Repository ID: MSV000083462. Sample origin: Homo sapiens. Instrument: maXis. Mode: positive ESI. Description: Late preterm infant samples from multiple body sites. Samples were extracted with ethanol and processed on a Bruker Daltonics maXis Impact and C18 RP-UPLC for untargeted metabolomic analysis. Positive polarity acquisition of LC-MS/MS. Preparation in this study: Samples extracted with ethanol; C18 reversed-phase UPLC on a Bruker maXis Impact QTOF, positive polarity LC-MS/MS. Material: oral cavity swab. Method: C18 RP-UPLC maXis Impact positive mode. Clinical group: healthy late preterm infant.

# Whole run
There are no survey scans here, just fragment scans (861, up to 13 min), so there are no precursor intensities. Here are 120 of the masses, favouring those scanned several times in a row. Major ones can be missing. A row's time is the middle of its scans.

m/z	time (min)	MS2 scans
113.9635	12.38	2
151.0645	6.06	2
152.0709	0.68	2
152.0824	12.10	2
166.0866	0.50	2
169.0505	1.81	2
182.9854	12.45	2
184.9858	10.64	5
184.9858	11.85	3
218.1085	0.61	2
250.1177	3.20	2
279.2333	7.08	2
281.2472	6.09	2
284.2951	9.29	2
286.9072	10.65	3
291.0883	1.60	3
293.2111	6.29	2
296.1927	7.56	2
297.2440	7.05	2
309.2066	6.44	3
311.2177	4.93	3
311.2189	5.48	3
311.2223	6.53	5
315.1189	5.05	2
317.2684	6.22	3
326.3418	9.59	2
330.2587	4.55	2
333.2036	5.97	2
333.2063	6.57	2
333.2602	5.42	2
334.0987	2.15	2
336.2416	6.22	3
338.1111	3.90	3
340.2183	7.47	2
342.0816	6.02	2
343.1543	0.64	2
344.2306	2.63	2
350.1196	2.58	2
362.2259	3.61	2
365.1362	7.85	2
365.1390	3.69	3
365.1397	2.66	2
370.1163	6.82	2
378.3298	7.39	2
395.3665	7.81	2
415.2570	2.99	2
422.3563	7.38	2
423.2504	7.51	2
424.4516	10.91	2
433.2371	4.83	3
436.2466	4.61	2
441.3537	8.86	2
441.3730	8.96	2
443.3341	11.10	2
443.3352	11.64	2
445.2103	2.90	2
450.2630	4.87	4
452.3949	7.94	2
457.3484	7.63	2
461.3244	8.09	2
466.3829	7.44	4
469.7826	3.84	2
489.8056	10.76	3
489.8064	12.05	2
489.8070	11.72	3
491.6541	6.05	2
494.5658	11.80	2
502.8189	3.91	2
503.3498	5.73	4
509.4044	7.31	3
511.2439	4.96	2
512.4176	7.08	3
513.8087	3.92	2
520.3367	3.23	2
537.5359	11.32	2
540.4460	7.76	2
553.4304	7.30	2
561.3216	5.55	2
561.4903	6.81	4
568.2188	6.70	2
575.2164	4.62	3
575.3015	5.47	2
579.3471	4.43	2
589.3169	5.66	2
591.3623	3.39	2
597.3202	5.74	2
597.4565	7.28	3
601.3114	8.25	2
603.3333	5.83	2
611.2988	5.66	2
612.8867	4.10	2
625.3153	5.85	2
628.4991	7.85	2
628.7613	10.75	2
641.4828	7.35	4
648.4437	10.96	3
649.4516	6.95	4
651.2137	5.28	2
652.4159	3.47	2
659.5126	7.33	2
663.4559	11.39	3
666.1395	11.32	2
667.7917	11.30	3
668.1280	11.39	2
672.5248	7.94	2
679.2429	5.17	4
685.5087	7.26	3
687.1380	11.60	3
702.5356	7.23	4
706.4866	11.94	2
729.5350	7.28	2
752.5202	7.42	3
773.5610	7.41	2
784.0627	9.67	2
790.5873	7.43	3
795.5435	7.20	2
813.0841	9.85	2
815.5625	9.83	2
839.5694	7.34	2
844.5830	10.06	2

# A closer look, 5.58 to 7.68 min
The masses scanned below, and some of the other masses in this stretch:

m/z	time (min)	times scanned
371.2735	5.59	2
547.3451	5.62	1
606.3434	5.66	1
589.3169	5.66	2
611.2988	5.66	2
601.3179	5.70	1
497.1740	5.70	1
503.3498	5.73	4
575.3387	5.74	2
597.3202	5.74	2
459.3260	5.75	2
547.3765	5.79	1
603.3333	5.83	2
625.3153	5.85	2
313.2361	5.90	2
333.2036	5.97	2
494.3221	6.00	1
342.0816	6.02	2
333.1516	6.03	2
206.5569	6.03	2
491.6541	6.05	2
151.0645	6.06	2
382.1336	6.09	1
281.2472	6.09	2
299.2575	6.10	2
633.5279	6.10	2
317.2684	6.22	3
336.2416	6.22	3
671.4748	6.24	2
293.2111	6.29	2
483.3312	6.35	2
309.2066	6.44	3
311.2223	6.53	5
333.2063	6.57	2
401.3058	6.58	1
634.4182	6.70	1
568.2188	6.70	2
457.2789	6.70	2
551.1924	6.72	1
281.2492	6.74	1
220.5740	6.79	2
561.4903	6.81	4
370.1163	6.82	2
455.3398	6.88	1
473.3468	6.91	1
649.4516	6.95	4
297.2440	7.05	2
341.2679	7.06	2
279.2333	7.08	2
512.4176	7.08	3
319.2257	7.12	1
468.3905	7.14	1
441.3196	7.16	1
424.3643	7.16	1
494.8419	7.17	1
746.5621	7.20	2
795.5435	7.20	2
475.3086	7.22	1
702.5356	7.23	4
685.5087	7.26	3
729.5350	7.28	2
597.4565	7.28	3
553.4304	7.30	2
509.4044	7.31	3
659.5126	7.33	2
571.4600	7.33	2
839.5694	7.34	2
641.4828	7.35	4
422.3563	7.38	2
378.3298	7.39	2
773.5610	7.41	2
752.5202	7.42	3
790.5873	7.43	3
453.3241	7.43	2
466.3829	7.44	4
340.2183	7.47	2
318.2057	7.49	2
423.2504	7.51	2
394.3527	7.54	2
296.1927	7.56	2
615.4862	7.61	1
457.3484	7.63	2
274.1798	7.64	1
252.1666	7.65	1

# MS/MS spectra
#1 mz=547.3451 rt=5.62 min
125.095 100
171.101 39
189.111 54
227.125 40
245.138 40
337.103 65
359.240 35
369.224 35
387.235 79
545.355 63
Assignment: No confident match or formula.

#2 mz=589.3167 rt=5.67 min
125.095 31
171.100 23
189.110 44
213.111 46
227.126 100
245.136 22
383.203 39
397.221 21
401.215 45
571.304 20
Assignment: Neutral losses: H2O to 571.304.

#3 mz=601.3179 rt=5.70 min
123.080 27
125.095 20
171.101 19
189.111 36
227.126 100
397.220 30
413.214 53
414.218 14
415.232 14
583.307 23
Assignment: Neutral losses: H2O to 583.307. Formula candidates: C35H46NaO7+ 0.28.

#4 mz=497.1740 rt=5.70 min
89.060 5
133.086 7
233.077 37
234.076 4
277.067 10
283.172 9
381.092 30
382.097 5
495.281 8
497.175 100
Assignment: Fragments with one fitting formula: 89.060 C4H9O2+.

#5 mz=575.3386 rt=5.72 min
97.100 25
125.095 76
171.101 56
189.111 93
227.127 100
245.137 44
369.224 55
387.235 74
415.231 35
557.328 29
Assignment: Neutral losses: H2O to 557.328.

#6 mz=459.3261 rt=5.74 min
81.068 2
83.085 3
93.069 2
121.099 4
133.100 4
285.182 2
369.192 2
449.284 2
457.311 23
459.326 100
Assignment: Fragments with one fitting formula: 83.085 C6H11+.

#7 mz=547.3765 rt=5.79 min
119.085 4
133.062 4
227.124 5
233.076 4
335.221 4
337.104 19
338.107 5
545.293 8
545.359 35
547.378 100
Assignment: No confident match or formula.

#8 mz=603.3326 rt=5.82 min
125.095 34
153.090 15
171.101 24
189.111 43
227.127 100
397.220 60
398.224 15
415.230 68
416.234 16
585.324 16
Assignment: Neutral losses: H2O to 585.324. Formula candidates: C35H48NaO7+ 0.42.

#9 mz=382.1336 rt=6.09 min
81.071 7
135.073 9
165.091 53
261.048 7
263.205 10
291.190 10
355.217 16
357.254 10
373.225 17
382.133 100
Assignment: Fragments with one fitting formula: 81.071 C6H9+.

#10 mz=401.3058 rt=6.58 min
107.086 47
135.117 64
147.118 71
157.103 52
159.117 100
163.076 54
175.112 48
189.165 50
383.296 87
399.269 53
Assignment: Neutral losses: H2O to 383.296. Formula candidates: C26H41O3+ 0.75. Under C26H41O3+: assigned product ions: 383.296 C26H39O2+, 189.165 C14H21+, 175.112 C12H15O+, 163.076 C10H11O2+, 159.117 C12H15+, 157.103 C12H13+, 147.118 C11H15+, 135.117 C10H15+, 107.086 C8H11+. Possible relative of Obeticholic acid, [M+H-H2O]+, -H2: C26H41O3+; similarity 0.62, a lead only.

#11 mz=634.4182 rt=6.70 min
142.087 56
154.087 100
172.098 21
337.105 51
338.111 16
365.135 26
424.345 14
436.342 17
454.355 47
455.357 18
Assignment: Neutral losses: C6H12O6 to 454.355.

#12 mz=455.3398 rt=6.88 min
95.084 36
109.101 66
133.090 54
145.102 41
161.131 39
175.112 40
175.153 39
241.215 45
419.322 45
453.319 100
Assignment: Fragments with one fitting formula: 145.102 C11H13+, 109.101 C8H13+.

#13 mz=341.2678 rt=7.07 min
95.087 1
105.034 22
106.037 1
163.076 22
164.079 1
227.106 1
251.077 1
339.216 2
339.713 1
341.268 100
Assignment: Fragments with one fitting formula: 95.087 C7H11+. Formula candidates: C20H37O4+ 0.18.

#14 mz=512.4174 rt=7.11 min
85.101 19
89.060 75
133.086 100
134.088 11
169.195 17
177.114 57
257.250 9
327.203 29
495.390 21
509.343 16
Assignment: Tentatively Dodecylheptaglycol, CCCCCCCCCCCCOCCOCCOCCOCCOCCOCCOCCO or a related isomer (C26H54O8, [M+NH4]+). Estimated probability 0.67. Likely class: Organooxygen compounds.
Fragment ions: 85.101 = C6H13+; 89.060 = C4H9O2+; 133.086 = C6H13O3+; 169.195 = C12H25+; 177.114 = C8H17O4+; 257.250 = C16H33O2+; 327.203 = C14H31O8+ (loss of C12H27N); 495.390 = C26H55O8+ (loss of NH3)

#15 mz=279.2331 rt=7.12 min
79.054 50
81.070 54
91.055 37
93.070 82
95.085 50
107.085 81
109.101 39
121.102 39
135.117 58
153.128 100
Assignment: Composition C18H31O2+; not identified further. Estimated probability 1.00. Likely class: Fatty Acyls.
Fragment ions: 79.054 = C6H7+; 81.070 = C6H9+ (loss of C12H22O2); 91.055 = C7H7+ (loss of C11H24O2); 93.070 = C7H9+ (loss of C11H22O2); 95.085 = C7H11+ (loss of C11H20O2); 107.085 = C8H11+ (loss of C10H20O2); 109.101 = C8H13+ (loss of C10H18O2); 121.102 = C9H13+ (loss of C9H18O2); 135.117 = C10H15+ (loss of C8H16O2); 153.128 = C10H17O+ (loss of C8H14O)

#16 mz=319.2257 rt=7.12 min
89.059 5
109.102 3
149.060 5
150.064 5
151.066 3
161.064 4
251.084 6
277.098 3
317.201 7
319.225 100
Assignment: Ion formula probably C20H31O3+. A better scan would help confirm this.

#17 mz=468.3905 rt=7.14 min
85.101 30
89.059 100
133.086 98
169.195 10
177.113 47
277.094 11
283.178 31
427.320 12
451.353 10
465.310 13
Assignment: Ion formula probably C24H54NO7+. A better scan would help confirm this. Estimated probability 0.67.
Candidates for C24H50O7 [M+NH4]+, with the chance of each: 0.25 Hexaethylene glycol monododecyl ether, CCCCCCCCCCCCOCCOCCOCCOCCOCCOCCO; 0.75 not listed
Fragment ions: 85.101 = C6H13+; 169.195 = C12H25+; 283.178 = C12H27O7+ (loss of C12H27N)

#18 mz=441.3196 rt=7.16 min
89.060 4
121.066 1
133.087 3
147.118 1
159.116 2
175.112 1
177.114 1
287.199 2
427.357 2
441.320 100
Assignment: Fragments with one fitting formula: 147.118 C11H15+, 89.060 C4H9O2+.

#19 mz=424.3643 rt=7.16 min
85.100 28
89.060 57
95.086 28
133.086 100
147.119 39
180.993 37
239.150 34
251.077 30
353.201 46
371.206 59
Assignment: Tentatively Laureth-5, CCCCCCCCCCCCOCCOCCOCCOCCOCCO or a related isomer (C22H46O6, [M+NH4]+).

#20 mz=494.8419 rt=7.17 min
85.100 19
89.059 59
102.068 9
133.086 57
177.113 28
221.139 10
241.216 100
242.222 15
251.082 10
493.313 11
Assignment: Fragments with one fitting formula: 89.059 C4H9O2+, 85.100 C6H13+.

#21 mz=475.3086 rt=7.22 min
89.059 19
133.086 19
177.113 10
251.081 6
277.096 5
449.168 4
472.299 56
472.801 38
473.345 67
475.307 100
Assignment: Fragments with one fitting formula: 89.059 C4H9O2+.

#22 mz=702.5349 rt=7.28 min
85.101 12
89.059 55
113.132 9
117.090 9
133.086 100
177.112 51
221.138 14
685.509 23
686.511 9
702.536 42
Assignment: Tentatively CCCCCCCCCCCCCOCCOCCOCCOCCOCCOCCOCCOCCOCCOCCOCCO or a related isomer (C35H72O12, [M+NH4]+). Estimated probability 0.52. Likely class: Organooxygen compounds.
Candidates for C35H72O12 [M+NH4]+, with the chance of each: 0.41 CCCCCCCCCCCCCOCCOCCOCCOCCOCCOCCOCCOCCOCCOCCOCCO; 0.07 CC(C)CCCCCCCCCCOCCOCCOCCOCCOCCOCCOCCOCCOCCOCCOCCO; 0.52 not listed
Fragment ions: 85.101 = C6H13+; 89.059 = C4H9O2+; 113.132 = C8H17+; 117.090 = C6H13O2+; 133.086 = C6H13O3+; 177.112 = C8H17O4+; 221.138 = C10H21O5+; 685.509 = C35H73O12+ (loss of NH3); 702.536 = C35H76NO12+ (precursor)

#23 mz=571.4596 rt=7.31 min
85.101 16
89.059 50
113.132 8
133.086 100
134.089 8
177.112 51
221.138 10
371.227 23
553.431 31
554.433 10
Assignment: Fragments with one fitting formula: 113.132 C8H17+, 89.059 C4H9O2+, 85.101 C6H13+.

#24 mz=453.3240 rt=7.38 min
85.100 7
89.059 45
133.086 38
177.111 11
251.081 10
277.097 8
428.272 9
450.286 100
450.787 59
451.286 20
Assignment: Fragments with one fitting formula: 89.059 C4H9O2+, 85.100 C6H13+.

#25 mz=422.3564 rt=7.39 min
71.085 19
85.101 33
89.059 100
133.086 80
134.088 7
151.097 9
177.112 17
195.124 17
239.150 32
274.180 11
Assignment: Fragments with one fitting formula: 89.059 C4H9O2+, 85.101 C6H13+, 71.085 C5H11+.

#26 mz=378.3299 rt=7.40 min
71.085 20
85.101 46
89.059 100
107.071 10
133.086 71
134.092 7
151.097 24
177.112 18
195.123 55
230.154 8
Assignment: Fragments with one fitting formula: 107.071 C4H11O3+, 89.059 C4H9O2+, 85.101 C6H13+, 71.085 C5H11+.

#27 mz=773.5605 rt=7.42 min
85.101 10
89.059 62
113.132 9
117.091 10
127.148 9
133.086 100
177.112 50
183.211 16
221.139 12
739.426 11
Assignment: Fragments with one fitting formula: 127.148 C9H19+, 113.132 C8H17+, 89.059 C4H9O2+, 85.101 C6H13+.

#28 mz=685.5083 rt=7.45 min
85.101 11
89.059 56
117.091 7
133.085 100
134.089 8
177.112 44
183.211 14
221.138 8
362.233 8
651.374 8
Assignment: Appears at about the same time as scan 22, and together they fit one molecule, C35H72O12, as [M+NH4]+ there and [M+H]+ here. Tentatively CCCCCCCCCCCCCOCCOCCOCCOCCOCCOCCOCCOCCOCCOCCOCCO or a related isomer (C35H72O12, [M+H]+). Estimated probability 0.51. Likely class: Organooxygen compounds.
Candidates for C35H72O12 [M+H]+, with the chance of each: 0.37 CCCCCCCCCCCCCOCCOCCOCCOCCOCCOCCOCCOCCOCCOCCOCCO; 0.04 CC(C)CCCCCCCCCCOCCOCCOCCOCCOCCOCCOCCOCCOCCOCCOCCO; 0.59 not listed
Fragment ions: 85.101 = C6H13+; 89.059 = C4H9O2+; 117.091 = C6H13O2+; 133.085 = C6H13O3+; 177.112 = C8H17O4+; 183.211 = C13H27+; 221.138 = C10H21O5+

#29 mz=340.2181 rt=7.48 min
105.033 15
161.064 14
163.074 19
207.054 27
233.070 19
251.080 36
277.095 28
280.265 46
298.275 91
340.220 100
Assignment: No annotation.

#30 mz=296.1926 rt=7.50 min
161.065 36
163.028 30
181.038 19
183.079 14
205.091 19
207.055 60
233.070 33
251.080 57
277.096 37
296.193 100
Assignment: No annotation.

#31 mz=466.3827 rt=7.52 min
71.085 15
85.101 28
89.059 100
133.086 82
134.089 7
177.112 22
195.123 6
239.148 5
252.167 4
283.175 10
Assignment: Fragments with one fitting formula: 89.059 C4H9O2+, 85.101 C6H13+, 71.085 C5H11+.

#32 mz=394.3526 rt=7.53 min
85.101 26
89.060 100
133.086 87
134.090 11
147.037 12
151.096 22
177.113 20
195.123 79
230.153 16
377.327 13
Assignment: Tentatively 2-[2-[2-(2-tridecoxyethoxy)ethoxy]ethoxy]ethanol, CCCCCCCCCCCCCOCCOCCOCCOCCO or a related isomer (C21H44O5, [M+NH4]+). Estimated probability 0.57. Likely class: Organooxygen compounds. A better scan would help confirm this.
Fragment ions: 85.101 = C6H13+; 151.096 = C6H15O4+; 195.123 = C8H19O5+ (loss of C13H29N); 377.327 = C21H45O5+ (loss of NH3)

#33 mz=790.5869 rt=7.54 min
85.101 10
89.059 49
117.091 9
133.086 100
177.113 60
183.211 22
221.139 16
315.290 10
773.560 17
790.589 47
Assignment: Ion C39H84NO14+, likely [M+NH4]+ of C39H80O14; structure open. Estimated probability 0.89. Likely class: Organooxygen compounds.
Candidates for C39H80O14 [M+NH4]+, with the chance of each: 0.37 CCCCCCCCCCCCCOCCOCCOCCOCCOCCOCCOCCOCCOCCOCCOCCOCCOCCO; 0.06 CC(C)CCCCCCCCCCOCCOCCOCCOCCOCCOCCOCCOCCOCCOCCOCCOCCOCCO; 0.57 not listed
Fragment ions: 85.101 = C6H13+; 89.059 = C4H9O2+; 117.091 = C6H13O2+; 133.086 = C6H13O3+; 177.113 = C8H17O4+; 183.211 = C13H27+; 221.139 = C10H21O5+; 315.290 = C19H39O3+; 773.560 = C39H81O14+ (loss of NH3); 790.589 = C39H84NO14+ (precursor)

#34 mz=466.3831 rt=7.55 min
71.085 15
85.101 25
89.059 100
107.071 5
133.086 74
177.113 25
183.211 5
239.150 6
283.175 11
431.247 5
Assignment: Fragments with one fitting formula: 89.059 C4H9O2+, 85.101 C6H13+, 71.085 C5H11+.

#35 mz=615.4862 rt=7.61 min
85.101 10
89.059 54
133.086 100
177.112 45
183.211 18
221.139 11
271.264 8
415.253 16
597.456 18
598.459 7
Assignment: Fragments with one fitting formula: 89.059 C4H9O2+, 85.101 C6H13+.

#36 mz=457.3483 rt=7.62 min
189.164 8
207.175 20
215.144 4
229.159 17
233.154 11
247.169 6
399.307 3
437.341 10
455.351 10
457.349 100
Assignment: Neutral losses: HF to 437.341.

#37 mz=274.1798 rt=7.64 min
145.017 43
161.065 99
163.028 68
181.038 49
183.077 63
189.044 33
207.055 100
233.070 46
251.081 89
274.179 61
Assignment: Probably not a sample metabolite as such: calcium adduct ion, CaC11H28N3O2+. Estimated probability 0.61.

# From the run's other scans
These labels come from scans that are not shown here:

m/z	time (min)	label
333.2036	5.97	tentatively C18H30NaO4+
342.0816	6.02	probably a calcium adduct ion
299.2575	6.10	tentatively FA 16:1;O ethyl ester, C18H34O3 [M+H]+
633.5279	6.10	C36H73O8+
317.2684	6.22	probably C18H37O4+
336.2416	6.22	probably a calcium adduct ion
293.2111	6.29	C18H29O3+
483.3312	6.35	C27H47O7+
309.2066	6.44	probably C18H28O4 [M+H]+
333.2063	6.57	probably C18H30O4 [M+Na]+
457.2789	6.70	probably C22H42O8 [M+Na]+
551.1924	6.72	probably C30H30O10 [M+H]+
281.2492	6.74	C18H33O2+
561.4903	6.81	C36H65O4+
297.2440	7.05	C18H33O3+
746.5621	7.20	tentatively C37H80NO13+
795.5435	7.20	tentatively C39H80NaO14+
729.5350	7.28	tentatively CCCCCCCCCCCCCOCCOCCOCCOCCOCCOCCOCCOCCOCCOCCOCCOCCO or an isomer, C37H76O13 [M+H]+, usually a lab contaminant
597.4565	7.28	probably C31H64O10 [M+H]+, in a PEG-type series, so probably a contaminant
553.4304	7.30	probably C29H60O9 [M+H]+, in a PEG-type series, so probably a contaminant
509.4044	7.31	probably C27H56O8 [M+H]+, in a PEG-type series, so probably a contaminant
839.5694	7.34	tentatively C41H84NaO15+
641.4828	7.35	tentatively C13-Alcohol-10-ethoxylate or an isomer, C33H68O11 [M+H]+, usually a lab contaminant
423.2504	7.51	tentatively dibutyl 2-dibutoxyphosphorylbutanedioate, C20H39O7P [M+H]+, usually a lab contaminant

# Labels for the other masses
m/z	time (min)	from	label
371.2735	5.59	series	probably a PEG-type polymer or detergent, one of a series 44.026 Da apart in neutral mass
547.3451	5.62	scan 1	unknown
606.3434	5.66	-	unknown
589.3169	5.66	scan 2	unknown
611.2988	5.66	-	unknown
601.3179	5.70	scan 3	unknown
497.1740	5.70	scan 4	unknown
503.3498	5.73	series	probably a PEG-type polymer or detergent, one of a series 44.026 Da apart in neutral mass
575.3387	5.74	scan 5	unknown
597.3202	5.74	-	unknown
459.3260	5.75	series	probably a PEG-type polymer or detergent, one of a series 44.026 Da apart in neutral mass
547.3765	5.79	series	probably a PEG-type polymer or detergent, one of a series 44.026 Da apart in neutral mass
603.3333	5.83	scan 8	unknown
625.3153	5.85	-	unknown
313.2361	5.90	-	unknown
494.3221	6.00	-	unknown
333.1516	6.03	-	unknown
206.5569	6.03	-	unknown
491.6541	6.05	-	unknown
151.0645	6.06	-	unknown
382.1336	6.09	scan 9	unknown
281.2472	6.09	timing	probably [M+H-H2O]+ of the molecule that gives 299.2575 (tentatively FA 16:1;O ethyl ester)
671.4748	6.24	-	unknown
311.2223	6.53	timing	probably [M+H]+ of the molecule that gives 333.2063 (C18H30O4)
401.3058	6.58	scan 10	unknown
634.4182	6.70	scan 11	unknown
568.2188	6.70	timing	probably [M+NH4]+ of the molecule that gives 551.1924 (C30H30O10)
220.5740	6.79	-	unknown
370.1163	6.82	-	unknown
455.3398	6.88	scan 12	unknown
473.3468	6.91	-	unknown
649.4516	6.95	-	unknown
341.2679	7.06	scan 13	unknown
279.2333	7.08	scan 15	C18H31O2+
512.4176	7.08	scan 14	tentatively Dodecylheptaglycol or an isomer, C26H54O8 [M+NH4]+, usually a lab contaminant
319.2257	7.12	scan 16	tentatively C20H31O3+
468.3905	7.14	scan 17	tentatively C24H54NO7+
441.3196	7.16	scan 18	unknown
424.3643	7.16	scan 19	tentatively Laureth-5 or an isomer, C22H46O6 [M+NH4]+, usually a lab contaminant
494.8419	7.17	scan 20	unknown
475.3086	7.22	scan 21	unknown
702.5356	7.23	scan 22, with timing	probably [M+NH4]+ of the molecule that gives 685.5087 (C35H72O12), usually a lab contaminant
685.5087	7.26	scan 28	tentatively CCCCCCCCCCCCCOCCOCCOCCOCCOCCOCCOCCOCCOCCOCCOCCO or an isomer, C35H72O12 [M+H]+, usually a lab contaminant
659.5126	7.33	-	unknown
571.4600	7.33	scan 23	unknown
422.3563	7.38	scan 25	unknown
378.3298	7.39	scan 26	unknown
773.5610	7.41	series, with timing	probably [M+H]+ of the molecule that gives 790.5873 (C39H80O14)
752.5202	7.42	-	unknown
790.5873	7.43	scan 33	probably C39H80O14 [M+NH4]+
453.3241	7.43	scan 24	unknown
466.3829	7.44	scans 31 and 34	unknown
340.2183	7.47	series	probably a PEG-type polymer or detergent, one of a series 44.026 Da apart in neutral mass
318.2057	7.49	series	probably a PEG-type polymer or detergent, one of a series 44.026 Da apart in neutral mass
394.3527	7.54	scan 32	tentatively 2-[2-[2-(2-tridecoxyethoxy)ethoxy]ethoxy]ethanol or an isomer, C21H44O5 [M+NH4]+, usually a lab contaminant
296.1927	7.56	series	probably a PEG-type polymer or detergent, one of a series 44.026 Da apart in neutral mass
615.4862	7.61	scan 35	unknown
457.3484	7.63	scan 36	unknown
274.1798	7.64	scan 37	probably a calcium adduct ion, in a PEG-type series, so probably a contaminant
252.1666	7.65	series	probably a PEG-type polymer or detergent, one of a series 44.026 Da apart in neutral mass

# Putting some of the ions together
- At 6.10 min, 2 masses probably come from one molecule, tentatively FA 16:1;O ethyl ester (C18H34O3): 299.2575 [M+H]+ and 281.2472 [M+H-H2O]+.
- At 6.57 min, 2 masses probably come from one molecule, C18H30O4: 333.2063 [M+Na]+ and 311.2223 [M+H]+.
- At 6.72 min, 2 masses probably come from one molecule, C30H30O10: 551.1924 [M+H]+ and 568.2188 [M+NH4]+.
- At 7.26 min, 2 masses probably come from one molecule, tentatively CCCCCCCCCCCCCOCCOCCOCCOCCOCCOCCOCCOCCOCCOCCOCCO or an isomer (C35H72O12), usually a lab contaminant: 685.5087 [M+H]+ and 702.5356 [M+NH4]+.
- At 7.43 min, 2 masses probably come from one molecule, C39H80O14: 790.5873 [M+NH4]+ and 773.5610 [M+H]+.